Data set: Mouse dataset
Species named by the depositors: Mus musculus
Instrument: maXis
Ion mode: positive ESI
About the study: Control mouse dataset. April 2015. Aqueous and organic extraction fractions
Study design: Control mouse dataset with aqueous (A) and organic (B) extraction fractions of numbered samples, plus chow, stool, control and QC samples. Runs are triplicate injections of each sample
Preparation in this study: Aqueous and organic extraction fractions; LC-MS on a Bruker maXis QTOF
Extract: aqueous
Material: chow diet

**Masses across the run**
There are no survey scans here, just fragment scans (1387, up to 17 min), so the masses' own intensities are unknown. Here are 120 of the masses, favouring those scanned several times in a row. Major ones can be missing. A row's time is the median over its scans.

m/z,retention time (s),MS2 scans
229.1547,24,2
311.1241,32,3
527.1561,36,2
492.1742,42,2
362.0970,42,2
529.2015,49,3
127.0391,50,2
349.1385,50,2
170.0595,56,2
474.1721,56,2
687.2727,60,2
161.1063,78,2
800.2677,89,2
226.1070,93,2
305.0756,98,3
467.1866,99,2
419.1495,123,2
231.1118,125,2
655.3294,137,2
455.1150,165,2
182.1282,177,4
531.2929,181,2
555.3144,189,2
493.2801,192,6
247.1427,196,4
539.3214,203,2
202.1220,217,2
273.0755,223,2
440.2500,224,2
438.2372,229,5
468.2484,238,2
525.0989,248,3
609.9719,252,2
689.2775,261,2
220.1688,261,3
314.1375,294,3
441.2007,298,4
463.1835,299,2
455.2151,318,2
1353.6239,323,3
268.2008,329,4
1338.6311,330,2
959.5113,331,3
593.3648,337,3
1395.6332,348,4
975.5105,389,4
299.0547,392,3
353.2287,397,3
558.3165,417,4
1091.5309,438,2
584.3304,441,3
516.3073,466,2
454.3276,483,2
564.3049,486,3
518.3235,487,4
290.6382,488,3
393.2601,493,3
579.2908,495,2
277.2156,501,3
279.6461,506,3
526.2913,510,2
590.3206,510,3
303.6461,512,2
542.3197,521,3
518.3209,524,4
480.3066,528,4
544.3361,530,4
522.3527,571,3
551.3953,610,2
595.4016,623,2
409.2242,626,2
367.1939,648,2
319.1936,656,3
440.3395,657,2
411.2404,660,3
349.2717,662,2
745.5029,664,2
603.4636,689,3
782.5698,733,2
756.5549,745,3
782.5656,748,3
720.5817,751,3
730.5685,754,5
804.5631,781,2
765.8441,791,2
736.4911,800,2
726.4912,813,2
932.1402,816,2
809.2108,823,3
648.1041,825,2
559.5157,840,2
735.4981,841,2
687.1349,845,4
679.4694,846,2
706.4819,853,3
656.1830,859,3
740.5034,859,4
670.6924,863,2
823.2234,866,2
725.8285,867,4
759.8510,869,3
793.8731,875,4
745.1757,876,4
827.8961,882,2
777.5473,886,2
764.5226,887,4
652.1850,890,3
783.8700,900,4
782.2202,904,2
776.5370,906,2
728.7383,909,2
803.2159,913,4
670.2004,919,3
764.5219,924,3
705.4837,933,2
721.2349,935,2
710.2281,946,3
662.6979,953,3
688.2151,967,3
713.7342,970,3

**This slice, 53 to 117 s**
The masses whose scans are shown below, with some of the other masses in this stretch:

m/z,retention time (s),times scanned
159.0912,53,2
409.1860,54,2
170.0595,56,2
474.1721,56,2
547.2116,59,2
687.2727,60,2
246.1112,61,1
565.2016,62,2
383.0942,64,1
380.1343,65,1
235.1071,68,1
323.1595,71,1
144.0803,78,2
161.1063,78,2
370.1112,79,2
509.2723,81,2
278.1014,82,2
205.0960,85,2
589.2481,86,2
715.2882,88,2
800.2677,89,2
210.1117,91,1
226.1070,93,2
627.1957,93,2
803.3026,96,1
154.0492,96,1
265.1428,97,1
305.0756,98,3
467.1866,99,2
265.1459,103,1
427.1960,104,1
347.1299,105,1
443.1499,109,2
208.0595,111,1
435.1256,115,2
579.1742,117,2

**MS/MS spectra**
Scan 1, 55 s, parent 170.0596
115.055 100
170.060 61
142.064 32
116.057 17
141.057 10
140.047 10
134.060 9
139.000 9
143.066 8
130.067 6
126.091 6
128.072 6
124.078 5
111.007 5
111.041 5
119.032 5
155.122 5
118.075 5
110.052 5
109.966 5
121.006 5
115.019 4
Ion C11H8NO+, likely [M+H]+ of C11H7NO; structure open.
Annotated peaks: 115.055 = C9H7+; 141.057 = C10H7N+•; 142.064 = C10H8N+; 170.060 = C11H8NO+ precursor

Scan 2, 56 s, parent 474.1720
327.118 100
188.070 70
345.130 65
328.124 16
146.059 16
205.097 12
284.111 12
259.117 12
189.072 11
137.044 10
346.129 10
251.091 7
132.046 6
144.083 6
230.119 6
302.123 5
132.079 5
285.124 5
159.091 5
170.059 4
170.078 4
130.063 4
Ion C20H24N7O7+, likely [M+H]+ of C20H23N7O7; structure open. Class: Carboxylic acids and derivatives.
Chance of each structure for C20H23N7O7 [M+H]+: Folinic acid, Nc1nc(=O)c2c([nH]1)NCC(CNc1ccc(C(=O)NC(CCC(=O)O)C(=O)O)cc1)N2C=O: 49%; CN1C(=O)c2nc(N)nc(=O)n2CC1CNc1ccc(C(=O)NC(CCC(=O)O)C(=O)O)cc1: 22%; 10-Formyltetrahydrofolate, Nc1nc2c(c(=O)[nH]1)NC(CN(C=O)c1ccc(C(=O)NC(CCC(=O)O)C(=O)O)cc1)CN2: 8%; Nc1nc(O)c2c(n1)NC(CNc1ccc(C(=O)NC(CCC(=O)O)C(=O)O)cc1)CN2C=O: 7%; something else: 14%
Annotated peaks: 137.044 = C4H9O5+; 146.059 = C9H8NO+; 159.091 = C10H11N2+; 188.070 = C11H10NO2+; 205.097 = C11H13N2O2+; 259.117 = C12H19O6+; 285.124 = C16H17N2O3+; 345.130 = C15H17N6O4+

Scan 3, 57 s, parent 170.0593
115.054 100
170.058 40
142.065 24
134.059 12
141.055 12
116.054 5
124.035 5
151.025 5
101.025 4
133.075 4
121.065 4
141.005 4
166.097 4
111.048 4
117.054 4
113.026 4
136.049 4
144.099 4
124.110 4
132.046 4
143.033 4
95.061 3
Ion C11H8NO+, likely [M+H]+ of C11H7NO; structure open.
Annotated peaks: 115.054 = C9H7+; 142.065 = C10H8N+; 170.058 = C11H8NO+ precursor

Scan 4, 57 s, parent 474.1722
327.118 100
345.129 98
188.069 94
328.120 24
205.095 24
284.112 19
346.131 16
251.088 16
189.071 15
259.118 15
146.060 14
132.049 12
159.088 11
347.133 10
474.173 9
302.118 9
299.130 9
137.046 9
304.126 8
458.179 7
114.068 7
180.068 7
Ion C20H24N7O7+, likely [M+H]+ of C20H23N7O7; structure open. A better scan would help confirm this.
Chance of each structure for C20H23N7O7 [M+H]+: Folinic acid, Nc1nc(=O)c2c([nH]1)NCC(CNc1ccc(C(=O)NC(CCC(=O)O)C(=O)O)cc1)N2C=O: 45%; CN1C(=O)c2nc(N)nc(=O)n2CC1CNc1ccc(C(=O)NC(CCC(=O)O)C(=O)O)cc1: 19%; 10-Formyltetrahydrofolate, Nc1nc2c(c(=O)[nH]1)NC(CN(C=O)c1ccc(C(=O)NC(CCC(=O)O)C(=O)O)cc1)CN2: 7%; Nc1nc(O)c2c(n1)NC(CNc1ccc(C(=O)NC(CCC(=O)O)C(=O)O)cc1)CN2C=O: 6%; something else: 23%
Annotated peaks: 137.046 = C5H5N4O+; 146.060 = C9H8NO+; 159.088 = C5H11N4O2+; 188.069 = C11H10NO2+; 345.129 = C15H17N6O4+; 474.173 = C20H24N7O7+ precursor

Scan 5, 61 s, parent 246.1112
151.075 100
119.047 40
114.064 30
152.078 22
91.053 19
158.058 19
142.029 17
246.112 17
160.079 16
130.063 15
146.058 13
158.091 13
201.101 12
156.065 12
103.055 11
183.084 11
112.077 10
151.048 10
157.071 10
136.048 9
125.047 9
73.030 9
The ion is C14H16NO3+. A better scan would help confirm this.

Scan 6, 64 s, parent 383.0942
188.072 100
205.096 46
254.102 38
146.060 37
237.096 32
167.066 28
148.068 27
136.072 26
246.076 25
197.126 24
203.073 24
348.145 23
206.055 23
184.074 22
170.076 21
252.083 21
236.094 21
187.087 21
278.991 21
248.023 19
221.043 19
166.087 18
Precursor loses C6H10O5 to 221.043. Small ions: 166.087 C9H12NO2+.

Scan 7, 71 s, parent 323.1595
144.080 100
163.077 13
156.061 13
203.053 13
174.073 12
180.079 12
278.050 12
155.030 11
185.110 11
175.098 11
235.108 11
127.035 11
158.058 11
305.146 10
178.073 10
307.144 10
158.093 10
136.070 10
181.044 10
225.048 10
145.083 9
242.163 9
Ion formula probably C16H23N2O5+.
Annotated peaks: 144.080 = C10H10N+; 175.098 = C11H13NO+•; 178.073 = C9H10N2O2+•; 235.108 = C12H15N2O3+

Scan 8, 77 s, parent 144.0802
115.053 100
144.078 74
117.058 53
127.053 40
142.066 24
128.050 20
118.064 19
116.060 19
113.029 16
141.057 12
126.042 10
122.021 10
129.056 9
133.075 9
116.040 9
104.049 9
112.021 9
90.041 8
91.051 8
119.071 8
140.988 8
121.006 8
Precursor loses NH3 to 127.053. Small ions: 127.053 C10H7+, 115.053 C9H7+, 104.049 C7H6N+.

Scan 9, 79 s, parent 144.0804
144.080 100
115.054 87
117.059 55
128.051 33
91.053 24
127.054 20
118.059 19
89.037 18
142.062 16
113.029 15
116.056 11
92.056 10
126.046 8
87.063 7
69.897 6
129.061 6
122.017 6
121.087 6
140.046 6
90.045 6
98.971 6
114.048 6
The ion is C10H10N+. A better scan would help confirm this.

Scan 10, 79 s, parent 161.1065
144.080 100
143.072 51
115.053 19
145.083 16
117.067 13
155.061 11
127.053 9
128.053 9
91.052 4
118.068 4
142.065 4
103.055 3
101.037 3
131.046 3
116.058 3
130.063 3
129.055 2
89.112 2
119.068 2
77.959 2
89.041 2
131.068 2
[M+H]+ of C10H12N2, probably Tryptamine, NCCc1c[nH]c2ccccc12. Class: Indoles and derivatives.
Chance of each structure for C10H12N2 [M+H]+: Tryptamine, NCCc1c[nH]c2ccccc12: 83%; something else: 17%
Annotated peaks: 115.053 = C9H7+; 143.072 = C10H9N+•; 144.080 = C10H10N+

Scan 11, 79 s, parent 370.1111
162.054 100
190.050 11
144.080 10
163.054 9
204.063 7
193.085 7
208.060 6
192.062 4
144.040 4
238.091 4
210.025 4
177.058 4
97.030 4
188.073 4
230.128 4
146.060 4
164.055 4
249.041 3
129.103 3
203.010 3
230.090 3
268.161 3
Precursor loses C6H12O6 to 190.050. Small ions: 144.080 C10H10N+.

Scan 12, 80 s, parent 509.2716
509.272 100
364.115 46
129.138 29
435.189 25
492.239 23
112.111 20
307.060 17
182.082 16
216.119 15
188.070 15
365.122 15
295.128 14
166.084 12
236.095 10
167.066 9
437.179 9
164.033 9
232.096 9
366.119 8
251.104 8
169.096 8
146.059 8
Small ions: 129.138 C7H17N2+, 112.111 C7H14N+.

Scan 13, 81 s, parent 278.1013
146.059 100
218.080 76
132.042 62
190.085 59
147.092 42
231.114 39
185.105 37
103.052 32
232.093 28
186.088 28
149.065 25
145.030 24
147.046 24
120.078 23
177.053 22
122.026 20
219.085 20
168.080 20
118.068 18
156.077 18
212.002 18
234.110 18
Ion C14H16NO5+, likely [M+H]+ of C14H15NO5; structure open.

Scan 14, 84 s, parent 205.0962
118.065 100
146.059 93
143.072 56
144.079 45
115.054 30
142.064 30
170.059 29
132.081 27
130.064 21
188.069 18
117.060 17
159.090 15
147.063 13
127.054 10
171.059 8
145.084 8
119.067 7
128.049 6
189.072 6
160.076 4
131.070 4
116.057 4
Neutral formula C11H12N2O2 ([M+H]+); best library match Tryptophan, SMILES NC(Cc1c[nH]c2ccccc12)C(=O)O. No standard was run, so an isomer is possible.
Annotated peaks: 115.054 = C9H7+; 118.065 = C8H8N+; 127.054 = C10H7+; 130.064 = C9H8N+ indolylmethyl (quinolinium); 132.081 = C9H10N+; 142.064 = C10H8N+; 143.072 = C10H9N+•; 144.079 = C10H10N+; 146.059 = C9H8NO+; 170.059 = C11H8NO+

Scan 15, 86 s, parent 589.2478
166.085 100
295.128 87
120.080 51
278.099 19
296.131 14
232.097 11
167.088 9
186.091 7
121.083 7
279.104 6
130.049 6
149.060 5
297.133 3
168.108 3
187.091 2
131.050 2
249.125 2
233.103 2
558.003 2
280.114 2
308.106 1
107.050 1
The ion is C28H37N4O10+.
Annotated peaks: 120.080 = C8H10N+; 149.060 = C9H9O2+; 166.085 = C9H12NO2+; 186.091 = C12H12NO+; 232.097 = C13H14NO3+; 295.128 = C14H19N2O5+

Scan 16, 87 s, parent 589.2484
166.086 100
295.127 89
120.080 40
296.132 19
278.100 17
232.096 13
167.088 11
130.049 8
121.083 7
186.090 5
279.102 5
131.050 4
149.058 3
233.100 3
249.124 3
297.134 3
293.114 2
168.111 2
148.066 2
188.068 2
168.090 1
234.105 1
The ion is C28H37N4O10+. Class: Carboxylic acids and derivatives.
Annotated peaks: 120.080 = C8H10N+; 130.049 = C5H8NO3+; 166.086 = C9H12NO2+; 186.090 = C12H12NO+; 232.096 = C13H14NO3+; 295.127 = C14H19N2O5+

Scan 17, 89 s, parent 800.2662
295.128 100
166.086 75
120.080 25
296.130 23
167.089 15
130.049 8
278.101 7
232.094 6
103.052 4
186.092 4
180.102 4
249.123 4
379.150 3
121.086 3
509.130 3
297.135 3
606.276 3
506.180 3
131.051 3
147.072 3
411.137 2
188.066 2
Small ions: 130.049 C5H8NO3+, 120.080 C8H10N+. Often a marker: 120.080 (phenylalanine immonium); isomers are possible.

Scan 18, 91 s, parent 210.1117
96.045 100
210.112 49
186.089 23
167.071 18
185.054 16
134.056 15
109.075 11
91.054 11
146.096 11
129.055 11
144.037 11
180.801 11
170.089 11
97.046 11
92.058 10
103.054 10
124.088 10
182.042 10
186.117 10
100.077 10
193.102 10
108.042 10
Ion C11H16NO3+, likely [M+H]+ of C11H15NO3; structure open.

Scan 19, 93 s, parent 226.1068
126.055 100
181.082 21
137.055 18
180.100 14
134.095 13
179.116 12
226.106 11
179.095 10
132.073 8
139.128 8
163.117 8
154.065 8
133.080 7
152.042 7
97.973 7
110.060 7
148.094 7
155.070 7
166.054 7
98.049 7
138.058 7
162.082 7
The ion is C11H16NO4+.
Annotated peaks: 110.060 = C6H8NO+; 126.055 = C6H8NO2+; 154.065 = C11H8N+; 155.070 = C8H11O3+; 180.100 = C10H14NO2+; 226.106 = C11H16NO4+ precursor

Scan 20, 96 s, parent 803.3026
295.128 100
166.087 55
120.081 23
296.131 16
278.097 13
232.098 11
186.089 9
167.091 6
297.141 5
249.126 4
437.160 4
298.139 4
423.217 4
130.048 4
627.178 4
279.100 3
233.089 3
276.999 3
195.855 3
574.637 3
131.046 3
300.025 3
Small ions: 166.087 C9H12NO2+, 120.081 C8H10N+. Often a marker: 120.081 (phenylalanine immonium); isomers are possible.

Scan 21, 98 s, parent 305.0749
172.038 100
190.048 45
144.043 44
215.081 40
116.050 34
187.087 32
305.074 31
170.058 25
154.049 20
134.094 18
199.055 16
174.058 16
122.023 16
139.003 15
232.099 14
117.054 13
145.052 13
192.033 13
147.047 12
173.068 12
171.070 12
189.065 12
Ion formula probably C14H13N2O6+. A better scan would help confirm this.

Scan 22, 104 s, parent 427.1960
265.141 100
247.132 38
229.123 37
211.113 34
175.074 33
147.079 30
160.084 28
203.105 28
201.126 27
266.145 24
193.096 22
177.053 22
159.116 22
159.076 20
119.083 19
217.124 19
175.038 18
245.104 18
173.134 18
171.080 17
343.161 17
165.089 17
Ion formula probably C21H31O9+.

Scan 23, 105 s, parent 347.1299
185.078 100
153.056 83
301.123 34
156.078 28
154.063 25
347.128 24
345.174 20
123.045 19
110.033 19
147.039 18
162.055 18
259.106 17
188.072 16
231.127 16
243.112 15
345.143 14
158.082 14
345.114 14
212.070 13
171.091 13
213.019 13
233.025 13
Precursor loses C6H10O5 to 185.078. Small ions: 123.045 C7H7O2+.

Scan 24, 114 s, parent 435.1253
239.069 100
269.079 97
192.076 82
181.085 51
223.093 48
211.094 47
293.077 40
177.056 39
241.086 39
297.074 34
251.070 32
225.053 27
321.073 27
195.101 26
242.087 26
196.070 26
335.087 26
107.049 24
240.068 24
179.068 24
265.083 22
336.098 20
The ion is C21H23O10+. A better scan would help confirm this.

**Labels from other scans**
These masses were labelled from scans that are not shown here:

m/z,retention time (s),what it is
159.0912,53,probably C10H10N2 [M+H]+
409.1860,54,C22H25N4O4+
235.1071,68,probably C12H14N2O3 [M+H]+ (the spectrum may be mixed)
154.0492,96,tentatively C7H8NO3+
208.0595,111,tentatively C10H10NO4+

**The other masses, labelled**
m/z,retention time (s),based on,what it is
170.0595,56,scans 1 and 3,probably C11H7NO [M+H]+
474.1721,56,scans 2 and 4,probably C20H23N7O7 [M+H]+
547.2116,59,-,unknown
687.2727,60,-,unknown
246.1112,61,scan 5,probably C14H16NO3+
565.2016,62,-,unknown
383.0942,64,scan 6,unknown
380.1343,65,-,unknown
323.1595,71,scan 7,tentatively C16H23N2O5+
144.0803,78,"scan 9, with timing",probably [M+H-NH3]+ of the molecule that gives 161.1063 (likely Tryptamine)
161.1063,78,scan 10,"likely Tryptamine, C10H12N2 [M+H]+"
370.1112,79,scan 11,unknown
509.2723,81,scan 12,unknown
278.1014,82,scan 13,probably C14H15NO5 [M+H]+
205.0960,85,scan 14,"putatively Tryptophan, C11H12N2O2 [M+H]+"
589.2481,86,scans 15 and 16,C28H37N4O10+
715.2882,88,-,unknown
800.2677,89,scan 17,unknown
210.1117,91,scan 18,probably C11H15NO3 [M+H]+
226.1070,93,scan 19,C11H16NO4+
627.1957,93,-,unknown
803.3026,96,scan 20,unknown
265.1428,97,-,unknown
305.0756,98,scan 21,tentatively C14H13N2O6+
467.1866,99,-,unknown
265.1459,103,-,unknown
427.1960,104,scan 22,tentatively C21H31O9+
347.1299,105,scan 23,unknown
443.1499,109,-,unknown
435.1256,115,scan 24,probably C21H23O10+
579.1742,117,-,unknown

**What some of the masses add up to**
- At 78 s, 2 masses probably come from one molecule, likely Tryptamine (C10H12N2): 161.1063 [M+H]+ and 144.0803 [M+H-NH3]+.